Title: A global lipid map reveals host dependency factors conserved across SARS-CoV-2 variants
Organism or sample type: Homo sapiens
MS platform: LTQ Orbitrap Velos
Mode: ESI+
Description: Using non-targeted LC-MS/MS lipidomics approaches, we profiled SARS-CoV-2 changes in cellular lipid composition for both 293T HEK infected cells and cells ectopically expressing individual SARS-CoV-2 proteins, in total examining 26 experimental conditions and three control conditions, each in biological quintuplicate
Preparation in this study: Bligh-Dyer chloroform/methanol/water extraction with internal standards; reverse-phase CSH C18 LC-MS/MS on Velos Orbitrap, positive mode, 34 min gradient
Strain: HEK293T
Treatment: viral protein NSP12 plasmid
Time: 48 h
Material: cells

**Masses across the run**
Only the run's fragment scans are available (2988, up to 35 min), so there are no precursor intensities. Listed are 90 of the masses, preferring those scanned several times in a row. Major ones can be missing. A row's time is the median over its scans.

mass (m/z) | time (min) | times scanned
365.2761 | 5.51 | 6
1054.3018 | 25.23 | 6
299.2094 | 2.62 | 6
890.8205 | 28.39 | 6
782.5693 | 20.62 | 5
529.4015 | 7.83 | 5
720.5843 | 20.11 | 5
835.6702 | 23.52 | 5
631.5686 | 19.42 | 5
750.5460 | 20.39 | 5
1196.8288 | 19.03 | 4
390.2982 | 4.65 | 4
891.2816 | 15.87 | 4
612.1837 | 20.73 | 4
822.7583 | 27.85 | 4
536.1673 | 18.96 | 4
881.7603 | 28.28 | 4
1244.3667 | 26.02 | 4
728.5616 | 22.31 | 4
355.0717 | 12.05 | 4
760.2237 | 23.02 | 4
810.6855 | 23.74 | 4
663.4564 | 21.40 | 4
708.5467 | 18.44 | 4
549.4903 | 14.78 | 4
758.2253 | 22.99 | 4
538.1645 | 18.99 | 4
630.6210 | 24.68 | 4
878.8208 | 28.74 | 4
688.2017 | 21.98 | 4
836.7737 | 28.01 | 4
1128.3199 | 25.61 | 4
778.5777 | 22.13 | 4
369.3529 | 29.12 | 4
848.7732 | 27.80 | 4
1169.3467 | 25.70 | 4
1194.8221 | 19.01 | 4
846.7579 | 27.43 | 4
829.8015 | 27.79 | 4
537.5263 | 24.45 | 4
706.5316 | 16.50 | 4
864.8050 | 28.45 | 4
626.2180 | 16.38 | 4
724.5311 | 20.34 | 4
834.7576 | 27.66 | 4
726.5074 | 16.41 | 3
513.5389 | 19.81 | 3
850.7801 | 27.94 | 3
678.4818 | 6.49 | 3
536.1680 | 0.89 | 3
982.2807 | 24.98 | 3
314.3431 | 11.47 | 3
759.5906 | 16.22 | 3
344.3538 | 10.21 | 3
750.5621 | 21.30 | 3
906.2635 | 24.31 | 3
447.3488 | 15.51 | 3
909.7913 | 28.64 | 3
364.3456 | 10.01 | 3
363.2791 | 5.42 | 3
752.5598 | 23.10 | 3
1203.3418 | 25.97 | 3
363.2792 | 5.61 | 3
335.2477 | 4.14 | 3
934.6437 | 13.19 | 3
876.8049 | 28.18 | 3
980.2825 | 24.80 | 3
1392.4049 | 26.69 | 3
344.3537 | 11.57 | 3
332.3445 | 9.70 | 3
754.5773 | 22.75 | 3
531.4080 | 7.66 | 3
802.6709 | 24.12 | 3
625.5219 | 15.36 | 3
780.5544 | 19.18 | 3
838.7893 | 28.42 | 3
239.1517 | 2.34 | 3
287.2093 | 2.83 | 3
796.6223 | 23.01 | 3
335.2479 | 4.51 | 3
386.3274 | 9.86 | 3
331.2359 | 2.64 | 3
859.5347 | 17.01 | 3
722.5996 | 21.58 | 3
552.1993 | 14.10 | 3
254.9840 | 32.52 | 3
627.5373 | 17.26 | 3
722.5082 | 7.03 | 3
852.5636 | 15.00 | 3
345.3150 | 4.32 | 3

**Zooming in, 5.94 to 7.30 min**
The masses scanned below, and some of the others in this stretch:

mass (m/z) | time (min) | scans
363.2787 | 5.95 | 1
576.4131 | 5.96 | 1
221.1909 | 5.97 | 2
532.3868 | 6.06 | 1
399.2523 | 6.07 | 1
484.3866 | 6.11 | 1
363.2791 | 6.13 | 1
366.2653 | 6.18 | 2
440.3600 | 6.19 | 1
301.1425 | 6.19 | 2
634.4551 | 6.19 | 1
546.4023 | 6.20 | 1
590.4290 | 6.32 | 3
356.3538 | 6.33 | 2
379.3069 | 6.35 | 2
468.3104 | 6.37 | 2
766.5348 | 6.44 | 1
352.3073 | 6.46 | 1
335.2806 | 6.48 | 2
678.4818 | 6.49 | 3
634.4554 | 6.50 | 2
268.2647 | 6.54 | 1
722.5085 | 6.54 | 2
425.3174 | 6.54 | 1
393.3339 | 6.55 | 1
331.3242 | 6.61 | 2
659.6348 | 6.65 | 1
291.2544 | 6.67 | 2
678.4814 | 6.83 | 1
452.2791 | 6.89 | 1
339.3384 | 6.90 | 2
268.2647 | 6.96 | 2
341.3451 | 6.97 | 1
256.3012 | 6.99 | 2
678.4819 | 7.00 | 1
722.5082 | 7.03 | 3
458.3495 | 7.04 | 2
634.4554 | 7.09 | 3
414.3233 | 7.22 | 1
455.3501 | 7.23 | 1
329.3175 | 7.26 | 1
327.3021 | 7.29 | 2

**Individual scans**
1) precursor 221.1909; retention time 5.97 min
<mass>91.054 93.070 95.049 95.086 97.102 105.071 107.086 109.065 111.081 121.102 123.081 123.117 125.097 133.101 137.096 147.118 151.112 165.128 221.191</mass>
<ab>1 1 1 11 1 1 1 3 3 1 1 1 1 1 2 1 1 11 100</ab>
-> C15H25O+; most likely C15H24O as [M+H]+. No structure assigned.
Fragment ions:
  m/z 221.191 C15H25O+ precursor
  m/z 165.128 C11H17O+ (loss of C4H8)
  m/z 151.112 C10H15O+ (loss of C5H10)
  m/z 147.118 C11H15+ (loss of C4H10O)
  m/z 137.096 C9H13O+ (loss of C6H12)
  m/z 133.101 C10H13+ (loss of C5H12O)
  m/z 125.097 C8H13O+ (loss of C7H12)
  m/z 123.117 C9H15+ (loss of C6H10O)
  m/z 123.081 C8H11O+ (loss of C7H14)
  m/z 121.102 C9H13+ (loss of C6H12O)
  m/z 111.081 C7H11O+ (loss of C8H14)
  m/z 109.065 C7H9O+ (loss of C8H16)
  m/z 107.086 C8H11+ (loss of C7H14O)
  m/z 105.071 C8H9+ (loss of C7H16O)
  m/z 97.102 C7H13+ (loss of C8H12O)
  m/z 95.086 C7H11+ (loss of C8H14O)
  m/z 95.049 C6H7O+ (loss of C9H18)
  m/z 93.070 C7H9+ (loss of C8H16O)
  m/z 91.054 C7H7+ (loss of C8H18O)

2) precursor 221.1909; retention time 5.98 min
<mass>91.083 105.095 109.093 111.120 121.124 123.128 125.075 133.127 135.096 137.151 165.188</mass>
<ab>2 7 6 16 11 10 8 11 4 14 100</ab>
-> The ion is C15H25O+. A better scan would help confirm this. Much of the strong signal is not assigned to this ion.

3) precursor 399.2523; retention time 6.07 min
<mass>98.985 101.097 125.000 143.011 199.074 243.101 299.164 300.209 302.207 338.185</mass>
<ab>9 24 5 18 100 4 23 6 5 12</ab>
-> Level 3: C18H39O7P | [M+H]+ | Tri(butoxyethyl)phosphate or isomer | CCCCOCCOP(=O)(OCCOCCCC)OCCOCCCC.
Fragment ions:
  m/z 299.164 C12H28O6P+ (loss of C6H12O)
  m/z 243.101 C8H20O6P+ (loss of C10H20O)
  m/z 199.074 C6H16O5P+
  m/z 143.011 C2H8O5P+
  m/z 125.000 C2H6O4P+
  m/z 101.097 C6H13O+
  m/z 98.985 H4O4P+

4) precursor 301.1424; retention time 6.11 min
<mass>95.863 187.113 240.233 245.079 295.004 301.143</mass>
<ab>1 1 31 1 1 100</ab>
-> Best ion formula, uncertain: C16H22NaO4+.

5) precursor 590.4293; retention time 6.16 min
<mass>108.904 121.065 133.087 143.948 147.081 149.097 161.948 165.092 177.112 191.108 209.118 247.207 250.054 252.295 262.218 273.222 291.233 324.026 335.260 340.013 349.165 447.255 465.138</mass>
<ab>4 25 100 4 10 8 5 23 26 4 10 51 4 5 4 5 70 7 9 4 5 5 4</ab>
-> [M+NH4]+ of C31H56O9; a weak lead is CCCCCCCCCc1ccc(OCCOCCOCCOCCOCCOCCOCCOCCO)cc1 or something close to it.
Fragment ions:
  m/z 291.233 C19H31O2+
  m/z 273.222 C19H29O+
  m/z 262.218 C17H28NO+
  m/z 247.207 C17H27O+
  m/z 209.118 C12H17O3+
  m/z 191.108 C12H15O2+
  m/z 165.092 C10H13O2+
  m/z 149.097 C10H13O+
  m/z 147.081 C10H11O+
  m/z 121.065 C8H9O+
Ranked candidates for C31H56O9 [M+NH4]+:
  CCCCCCCCCc1ccc(OCCOCCOCCOCCOCCOCCOCCOCCO)cc1, p=0.29
  CCC(C)CCC(CC)c1ccc(OCCOCCOCCOCCOCCOCCOCCOCCO)cc1, p=0.04
  CCCCCCC(C)(C)c1ccc(OCCOCCOCCOCCOCCOCCOCCOCCO)cc1, p=0.04
  CCCCC(CCCC)c1ccc(OCCOCCOCCOCCOCCOCCOCCOCCO)cc1, p=0.03
  something else, p=0.60

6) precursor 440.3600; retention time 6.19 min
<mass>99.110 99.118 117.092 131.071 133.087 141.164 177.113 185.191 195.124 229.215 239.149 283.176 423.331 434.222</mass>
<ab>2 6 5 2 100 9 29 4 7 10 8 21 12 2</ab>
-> C22H50NO7+; most likely C22H46O7 as [M+NH4]+. No structure assigned.
Fragment ions:
  m/z 283.176 C12H27O7+ (loss of C10H23N)
  m/z 239.149 C10H23O6+
  m/z 195.124 C8H19O5+
  m/z 177.113 C8H17O4+
  m/z 141.164 C10H21+
  m/z 133.087 C6H13O3+
  m/z 117.092 C6H13O2+
  m/z 99.118 C7H15+
Ranked candidates for C22H46O7 [M+NH4]+:
  CCCCCCCCCCOCCOCCOCCOCCOCCOCCO, p=0.48
  CC(C)CCCCCCCOCCOCCOCCOCCOCCOCCO, p=0.05
  something else, p=0.47

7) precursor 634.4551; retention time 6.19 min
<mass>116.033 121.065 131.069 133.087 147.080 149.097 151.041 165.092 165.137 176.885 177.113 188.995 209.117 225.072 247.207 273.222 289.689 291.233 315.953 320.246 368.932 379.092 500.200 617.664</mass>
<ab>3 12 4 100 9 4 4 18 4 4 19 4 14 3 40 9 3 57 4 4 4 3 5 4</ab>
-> [M+NH4]+ of C33H60O10: Nonoxynol-9, CCCCCCCCCc1ccc(OCCOCCOCCOCCOCCOCCOCCOCCOCCO)cc1, or an isomer much like it.
Fragment ions:
  m/z 291.233 C19H31O2+
  m/z 273.222 C19H29O+
  m/z 247.207 C17H27O+
  m/z 209.117 C12H17O3+
  m/z 177.113 C8H17O4+
  m/z 165.092 C10H13O2+
  m/z 149.097 C10H13O+
  m/z 133.087 C6H13O3+
  m/z 121.065 C8H9O+
Ranked candidates for C33H60O10 [M+NH4]+:
  Nonoxynol-9, CCCCCCCCCc1ccc(OCCOCCOCCOCCOCCOCCOCCOCCOCCO)cc1, p=0.37
  CCC(C)CC(C)(CC)c1ccc(OCCOCCOCCOCCOCCOCCOCCOCCOCCO)cc1, p=0.06
  CCC(C)CCC(CC)c1ccc(OCCOCCOCCOCCOCCOCCOCCOCCOCCO)cc1, p=0.05
  CCCCCCC(C)(C)c1ccc(OCCOCCOCCOCCOCCOCCOCCOCCOCCO)cc1, p=0.04
  something else, p=0.48

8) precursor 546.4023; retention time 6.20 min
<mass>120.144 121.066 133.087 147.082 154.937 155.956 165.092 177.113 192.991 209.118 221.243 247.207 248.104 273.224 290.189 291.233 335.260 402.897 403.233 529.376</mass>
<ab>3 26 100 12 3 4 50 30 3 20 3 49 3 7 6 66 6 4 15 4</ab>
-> [M+NH4]+ of C29H52O8; a weak lead is CCCCCCCCCc1ccc(OCCOCCOCCOCCOCCOCCOCCO)cc1 or something close to it.
Fragment ions:
  m/z 529.376 C29H53O8+ (loss of NH3)
  m/z 291.233 C19H31O2+
  m/z 247.207 C17H27O+
  m/z 209.118 C12H17O3+
  m/z 165.092 C10H13O2+
  m/z 147.082 C10H11O+
  m/z 121.066 C8H9O+
Ranked candidates for C29H52O8 [M+NH4]+:
  CCCCCCCCCc1ccc(OCCOCCOCCOCCOCCOCCOCCO)cc1, p=0.21
  CCCCCCC(C)(C)c1ccc(OCCOCCOCCOCCOCCOCCOCCO)cc1, p=0.17
  something else, p=0.62

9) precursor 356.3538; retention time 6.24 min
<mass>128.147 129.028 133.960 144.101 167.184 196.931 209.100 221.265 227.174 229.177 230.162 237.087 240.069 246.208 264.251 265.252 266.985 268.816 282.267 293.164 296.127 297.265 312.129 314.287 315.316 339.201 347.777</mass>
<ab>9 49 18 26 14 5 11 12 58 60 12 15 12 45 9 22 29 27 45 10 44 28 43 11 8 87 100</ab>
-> Best ion formula, uncertain: C22H46NO2+. Much of the strong signal is not assigned to this ion.

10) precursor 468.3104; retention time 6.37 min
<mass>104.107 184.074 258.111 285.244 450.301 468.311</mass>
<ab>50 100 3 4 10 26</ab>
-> LPC 14:0, C22H46NO7P, [M+H]+; lysophosphatidylcholine by its class-specific fragments.
Fragment ions:
  m/z 468.311 C22H47NO7P+ precursor
  m/z 450.301 C22H45NO6P+ (loss of H2O)
  m/z 184.074 C5H15NO4P+
  m/z 104.107 C5H14NO+

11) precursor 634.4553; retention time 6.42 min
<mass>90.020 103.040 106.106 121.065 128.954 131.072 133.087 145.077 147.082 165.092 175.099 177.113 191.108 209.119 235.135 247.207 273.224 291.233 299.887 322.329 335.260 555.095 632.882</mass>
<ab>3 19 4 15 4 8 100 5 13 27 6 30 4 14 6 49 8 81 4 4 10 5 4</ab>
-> [M+NH4]+ of C33H60O10: Nonoxynol-9, CCCCCCCCCc1ccc(OCCOCCOCCOCCOCCOCCOCCOCCOCCO)cc1, or an isomer much like it.
Fragment ions:
  m/z 335.260 C21H35O3+
  m/z 291.233 C19H31O2+
  m/z 247.207 C17H27O+
  m/z 235.135 C14H19O3+
  m/z 209.119 C12H17O3+
  m/z 191.108 C12H15O2+
  m/z 177.113 C8H17O4+
  m/z 165.092 C10H13O2+
  m/z 147.082 C10H11O+
  m/z 133.087 C6H13O3+
  m/z 131.072 C6H11O3+
  m/z 121.065 C8H9O+
  m/z 103.040 C4H7O3+
Ranked candidates for C33H60O10 [M+NH4]+:
  Nonoxynol-9, CCCCCCCCCc1ccc(OCCOCCOCCOCCOCCOCCOCCOCCOCCO)cc1, p=0.37
  CCC(C)CC(C)(CC)c1ccc(OCCOCCOCCOCCOCCOCCOCCOCCOCCO)cc1, p=0.06
  CCC(C)CCC(CC)c1ccc(OCCOCCOCCOCCOCCOCCOCCOCCOCCO)cc1, p=0.05
  CCCCCCC(C)(C)c1ccc(OCCOCCOCCOCCOCCOCCOCCOCCOCCO)cc1, p=0.04
  something else, p=0.48

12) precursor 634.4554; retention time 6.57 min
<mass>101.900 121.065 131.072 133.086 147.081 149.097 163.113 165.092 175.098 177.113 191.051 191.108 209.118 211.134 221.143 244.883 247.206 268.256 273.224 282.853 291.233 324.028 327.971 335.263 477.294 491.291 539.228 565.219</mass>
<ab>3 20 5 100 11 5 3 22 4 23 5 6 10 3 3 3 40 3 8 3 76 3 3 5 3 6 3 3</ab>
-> [M+NH4]+ of C33H60O10: Nonoxynol-9, CCCCCCCCCc1ccc(OCCOCCOCCOCCOCCOCCOCCOCCOCCO)cc1, or an isomer much like it.
Fragment ions:
  m/z 291.233 C19H31O2+
  m/z 247.206 C17H27O+
  m/z 209.118 C12H17O3+
  m/z 191.108 C12H15O2+
  m/z 177.113 C8H17O4+
  m/z 175.098 C8H15O4+
  m/z 165.092 C10H13O2+
  m/z 149.097 C10H13O+
  m/z 147.081 C10H11O+
  m/z 133.086 C6H13O3+
  m/z 131.072 C6H11O3+
  m/z 121.065 C8H9O+
Ranked candidates for C33H60O10 [M+NH4]+:
  Nonoxynol-9, CCCCCCCCCc1ccc(OCCOCCOCCOCCOCCOCCOCCOCCOCCO)cc1, p=0.38
  CCC(C)CC(C)(CC)c1ccc(OCCOCCOCCOCCOCCOCCOCCOCCOCCO)cc1, p=0.06
  CCC(C)CCC(CC)c1ccc(OCCOCCOCCOCCOCCOCCOCCOCCOCCO)cc1, p=0.05
  CCCCCCC(C)(C)c1ccc(OCCOCCOCCOCCOCCOCCOCCOCCOCCO)cc1, p=0.04
  something else, p=0.47

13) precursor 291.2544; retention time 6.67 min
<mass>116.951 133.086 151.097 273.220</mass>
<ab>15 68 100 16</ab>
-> C16H35O4+; most likely C16H34O4 as [M+H]+. No structure assigned.
Fragment ions:
  m/z 151.097 C6H15O4+ (loss of C10H20)
Ranked candidates for C16H34O4 [M+H]+:
  2-[2-(2-decoxyethoxy)ethoxy]ethanol, CCCCCCCCCCOCCOCCOCCO, p=0.34
  2-[2-(2-decan-2-yloxyethoxy)ethoxy]ethanol, CCCCCCCCC(C)OCCOCCOCCO, p=0.03
  something else, p=0.63

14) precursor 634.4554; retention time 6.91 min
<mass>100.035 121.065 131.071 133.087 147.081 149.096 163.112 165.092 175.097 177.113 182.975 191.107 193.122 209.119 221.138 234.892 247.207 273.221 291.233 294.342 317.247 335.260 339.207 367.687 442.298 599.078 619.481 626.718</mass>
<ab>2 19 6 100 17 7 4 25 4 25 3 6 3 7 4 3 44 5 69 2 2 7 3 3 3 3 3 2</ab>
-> [M+NH4]+ of C33H60O10: Nonoxynol-9, CCCCCCCCCc1ccc(OCCOCCOCCOCCOCCOCCOCCOCCOCCO)cc1, or an isomer much like it. Class: Phenol ethers.
Fragment ions:
  m/z 335.260 C21H35O3+
  m/z 291.233 C19H31O2+
  m/z 247.207 C17H27O+
  m/z 209.119 C12H17O3+
  m/z 191.107 C12H15O2+
  m/z 177.113 C8H17O4+
  m/z 165.092 C10H13O2+
  m/z 163.112 C11H15O+
  m/z 149.096 C10H13O+
  m/z 147.081 C10H11O+
  m/z 133.087 C6H13O3+
  m/z 131.071 C6H11O3+
  m/z 121.065 C8H9O+
Ranked candidates for C33H60O10 [M+NH4]+:
  Nonoxynol-9, CCCCCCCCCc1ccc(OCCOCCOCCOCCOCCOCCOCCOCCOCCO)cc1, p=0.38
  CCC(C)CC(C)(CC)c1ccc(OCCOCCOCCOCCOCCOCCOCCOCCOCCO)cc1, p=0.06
  CCC(C)CCC(CC)c1ccc(OCCOCCOCCOCCOCCOCCOCCOCCOCCO)cc1, p=0.05
  CCCCCCC(C)(C)c1ccc(OCCOCCOCCOCCOCCOCCOCCOCCOCCO)cc1, p=0.04
  something else, p=0.47

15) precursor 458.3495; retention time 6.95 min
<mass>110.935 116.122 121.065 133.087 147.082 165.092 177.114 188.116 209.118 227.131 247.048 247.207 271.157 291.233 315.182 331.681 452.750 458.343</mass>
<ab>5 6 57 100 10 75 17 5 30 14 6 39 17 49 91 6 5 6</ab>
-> C25H48NO6+; most likely C25H44O6 as [M+NH4]+. No structure assigned. Class: Benzene and substituted derivatives.
Fragment ions:
  m/z 315.182 C16H27O6+ (loss of C9H21N)
  m/z 247.207 C17H27O+
  m/z 227.131 C15H17NO+•
  m/z 209.118 C12H17O3+
  m/z 165.092 C10H13O2+
  m/z 147.082 C10H11O+
  m/z 121.065 C8H9O+
Ranked candidates for C25H44O6 [M+NH4]+:
  CCCCCCC(C)(C)c1ccc(OCCOCCOCCOCCOCCO)cc1, p=0.43
  CCCCCCCCCc1ccc(OCCOCCOCCOCCOCCO)cc1, p=0.11
  CCCCCC(C)(CC)c1ccc(OCCOCCOCCOCCOCCO)cc1, p=0.04
  CCC(C)CCC(CC)c1ccc(OCCOCCOCCOCCOCCO)cc1, p=0.04
  something else, p=0.38

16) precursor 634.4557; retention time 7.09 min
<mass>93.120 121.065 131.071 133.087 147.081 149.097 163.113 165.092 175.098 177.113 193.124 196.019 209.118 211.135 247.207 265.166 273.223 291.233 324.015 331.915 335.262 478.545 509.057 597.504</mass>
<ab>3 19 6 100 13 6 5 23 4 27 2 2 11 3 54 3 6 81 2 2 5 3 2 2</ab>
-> [M+NH4]+ of C33H60O10: Nonoxynol-9, CCCCCCCCCc1ccc(OCCOCCOCCOCCOCCOCCOCCOCCOCCO)cc1, or an isomer much like it.
Fragment ions:
  m/z 291.233 C19H31O2+
  m/z 273.223 C19H29O+
  m/z 247.207 C17H27O+
  m/z 209.118 C12H17O3+
  m/z 177.113 C8H17O4+
  m/z 175.098 C8H15O4+
  m/z 165.092 C10H13O2+
  m/z 163.113 C11H15O+
  m/z 149.097 C10H13O+
  m/z 147.081 C10H11O+
  m/z 133.087 C6H13O3+
  m/z 131.071 C6H11O3+
  m/z 121.065 C8H9O+
Ranked candidates for C33H60O10 [M+NH4]+:
  Nonoxynol-9, CCCCCCCCCc1ccc(OCCOCCOCCOCCOCCOCCOCCOCCOCCO)cc1, p=0.38
  CCC(C)CC(C)(CC)c1ccc(OCCOCCOCCOCCOCCOCCOCCOCCOCCO)cc1, p=0.06
  CCC(C)CCC(CC)c1ccc(OCCOCCOCCOCCOCCOCCOCCOCCOCCO)cc1, p=0.05
  CCCCCCC(C)(C)c1ccc(OCCOCCOCCOCCOCCOCCOCCOCCOCCO)cc1, p=0.04
  something else, p=0.47

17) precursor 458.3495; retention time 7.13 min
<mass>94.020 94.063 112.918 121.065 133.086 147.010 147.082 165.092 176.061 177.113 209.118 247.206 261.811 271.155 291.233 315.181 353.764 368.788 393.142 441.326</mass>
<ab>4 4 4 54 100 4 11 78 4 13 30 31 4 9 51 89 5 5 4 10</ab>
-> C25H48NO6+; most likely C25H44O6 as [M+NH4]+. No structure assigned.
Fragment ions:
  m/z 315.181 C16H27O6+ (loss of C9H21N)
  m/z 271.155 C14H23O5+ (loss of C11H25NO)
  m/z 209.118 C12H17O3+
  m/z 165.092 C10H13O2+
  m/z 147.082 C10H11O+
  m/z 121.065 C8H9O+
Ranked candidates for C25H44O6 [M+NH4]+:
  CCCCCCC(C)(C)c1ccc(OCCOCCOCCOCCOCCO)cc1, p=0.43
  CCCCCCCCCc1ccc(OCCOCCOCCOCCOCCO)cc1, p=0.11
  CCCCCC(C)(CC)c1ccc(OCCOCCOCCOCCOCCO)cc1, p=0.04
  CCC(C)CCC(CC)c1ccc(OCCOCCOCCOCCOCCO)cc1, p=0.04
  something else, p=0.38

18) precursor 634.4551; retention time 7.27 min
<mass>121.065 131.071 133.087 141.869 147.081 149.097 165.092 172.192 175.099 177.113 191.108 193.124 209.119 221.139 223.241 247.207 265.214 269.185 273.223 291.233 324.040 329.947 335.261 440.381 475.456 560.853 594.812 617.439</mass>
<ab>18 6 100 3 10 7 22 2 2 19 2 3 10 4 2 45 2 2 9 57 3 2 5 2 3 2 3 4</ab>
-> [M+NH4]+ of C33H60O10: Nonoxynol-9, CCCCCCCCCc1ccc(OCCOCCOCCOCCOCCOCCOCCOCCOCCO)cc1, or an isomer much like it.
Fragment ions:
  m/z 291.233 C19H31O2+
  m/z 273.223 C19H29O+
  m/z 247.207 C17H27O+
  m/z 209.119 C12H17O3+
  m/z 177.113 C8H17O4+
  m/z 165.092 C10H13O2+
  m/z 149.097 C10H13O+
  m/z 147.081 C10H11O+
  m/z 133.087 C6H13O3+
  m/z 131.071 C6H11O3+
  m/z 121.065 C8H9O+
Ranked candidates for C33H60O10 [M+NH4]+:
  Nonoxynol-9, CCCCCCCCCc1ccc(OCCOCCOCCOCCOCCOCCOCCOCCOCCO)cc1, p=0.38
  CCC(C)CC(C)(CC)c1ccc(OCCOCCOCCOCCOCCOCCOCCOCCOCCO)cc1, p=0.06
  CCC(C)CCC(CC)c1ccc(OCCOCCOCCOCCOCCOCCOCCOCCOCCO)cc1, p=0.05
  CCCCCCC(C)(C)c1ccc(OCCOCCOCCOCCOCCOCCOCCOCCOCCO)cc1, p=0.04
  something else, p=0.47

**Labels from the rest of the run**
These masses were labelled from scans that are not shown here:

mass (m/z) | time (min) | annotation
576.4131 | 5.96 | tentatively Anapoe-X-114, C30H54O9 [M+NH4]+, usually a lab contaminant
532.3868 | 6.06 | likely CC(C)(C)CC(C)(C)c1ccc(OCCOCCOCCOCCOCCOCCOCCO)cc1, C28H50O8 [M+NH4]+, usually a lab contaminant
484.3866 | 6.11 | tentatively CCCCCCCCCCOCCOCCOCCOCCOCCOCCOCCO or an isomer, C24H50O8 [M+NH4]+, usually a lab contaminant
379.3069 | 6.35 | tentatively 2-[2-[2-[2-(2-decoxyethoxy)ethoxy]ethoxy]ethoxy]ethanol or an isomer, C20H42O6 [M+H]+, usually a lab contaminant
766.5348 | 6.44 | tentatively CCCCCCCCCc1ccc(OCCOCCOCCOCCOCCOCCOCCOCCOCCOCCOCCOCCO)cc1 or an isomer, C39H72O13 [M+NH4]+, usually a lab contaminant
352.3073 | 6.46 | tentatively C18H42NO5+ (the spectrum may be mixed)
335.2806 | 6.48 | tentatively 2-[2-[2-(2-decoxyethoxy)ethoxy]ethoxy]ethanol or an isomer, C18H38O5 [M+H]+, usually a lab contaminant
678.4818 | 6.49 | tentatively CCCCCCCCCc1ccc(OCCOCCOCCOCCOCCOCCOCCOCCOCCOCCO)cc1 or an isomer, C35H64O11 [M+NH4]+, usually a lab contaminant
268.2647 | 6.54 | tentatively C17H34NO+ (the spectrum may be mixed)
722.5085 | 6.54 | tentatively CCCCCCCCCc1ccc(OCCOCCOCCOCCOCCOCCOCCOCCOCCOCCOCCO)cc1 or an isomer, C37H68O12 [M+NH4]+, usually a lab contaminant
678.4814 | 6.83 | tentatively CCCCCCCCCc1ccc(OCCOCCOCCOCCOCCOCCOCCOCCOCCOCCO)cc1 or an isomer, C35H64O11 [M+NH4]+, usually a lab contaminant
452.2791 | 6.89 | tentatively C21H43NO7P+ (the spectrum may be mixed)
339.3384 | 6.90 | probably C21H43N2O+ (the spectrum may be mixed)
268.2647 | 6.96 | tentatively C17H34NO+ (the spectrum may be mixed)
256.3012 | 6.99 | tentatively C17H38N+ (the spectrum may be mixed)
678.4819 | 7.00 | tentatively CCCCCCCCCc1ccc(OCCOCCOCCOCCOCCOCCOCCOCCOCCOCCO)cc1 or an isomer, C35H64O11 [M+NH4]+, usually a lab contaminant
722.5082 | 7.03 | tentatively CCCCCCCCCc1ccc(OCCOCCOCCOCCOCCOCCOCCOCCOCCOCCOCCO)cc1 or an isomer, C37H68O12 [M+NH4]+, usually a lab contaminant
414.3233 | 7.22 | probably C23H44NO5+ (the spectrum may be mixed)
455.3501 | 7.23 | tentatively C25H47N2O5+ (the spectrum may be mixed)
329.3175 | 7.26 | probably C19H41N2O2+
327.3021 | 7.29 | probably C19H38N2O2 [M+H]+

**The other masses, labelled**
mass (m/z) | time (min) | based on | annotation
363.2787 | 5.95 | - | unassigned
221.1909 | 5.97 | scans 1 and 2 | probably C15H24O [M+H]+
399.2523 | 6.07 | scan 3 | tentatively Tri(butoxyethyl)phosphate or an isomer, C18H39O7P [M+H]+, usually a lab contaminant
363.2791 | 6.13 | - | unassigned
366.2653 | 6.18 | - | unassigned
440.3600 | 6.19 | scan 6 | probably C22H46O7 [M+NH4]+
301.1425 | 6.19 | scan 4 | tentatively C16H22NaO4+
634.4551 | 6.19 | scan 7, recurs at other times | Nonoxynol-9 or an isomer, C33H60O10 [M+NH4]+, usually a lab contaminant (perhaps background, or a peak's tail)
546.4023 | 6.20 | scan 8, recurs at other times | tentatively CCCCCCCCCc1ccc(OCCOCCOCCOCCOCCOCCOCCO)cc1 or an isomer, C29H52O8 [M+NH4]+, usually a lab contaminant (perhaps background, or a peak's tail)
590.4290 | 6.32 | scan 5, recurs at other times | tentatively CCCCCCCCCc1ccc(OCCOCCOCCOCCOCCOCCOCCOCCO)cc1 or an isomer, C31H56O9 [M+NH4]+, usually a lab contaminant (perhaps background, or a peak's tail)
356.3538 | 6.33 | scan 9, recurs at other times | tentatively C22H46NO2+ (the spectrum may be mixed) (perhaps background, or a peak's tail)
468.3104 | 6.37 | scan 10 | LPC 14:0, C22H46NO7P [M+H]+
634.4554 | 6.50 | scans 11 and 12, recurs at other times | Nonoxynol-9 or an isomer, C33H60O10 [M+NH4]+, usually a lab contaminant (perhaps background, or a peak's tail)
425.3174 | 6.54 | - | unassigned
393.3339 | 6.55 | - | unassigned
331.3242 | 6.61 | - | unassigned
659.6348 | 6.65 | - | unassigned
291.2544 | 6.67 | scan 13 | probably C16H34O4 [M+H]+
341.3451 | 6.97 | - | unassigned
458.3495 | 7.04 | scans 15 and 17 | probably C25H44O6 [M+NH4]+
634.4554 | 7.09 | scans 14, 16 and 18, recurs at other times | Nonoxynol-9 or an isomer, C33H60O10 [M+NH4]+, usually a lab contaminant (perhaps background, or a peak's tail)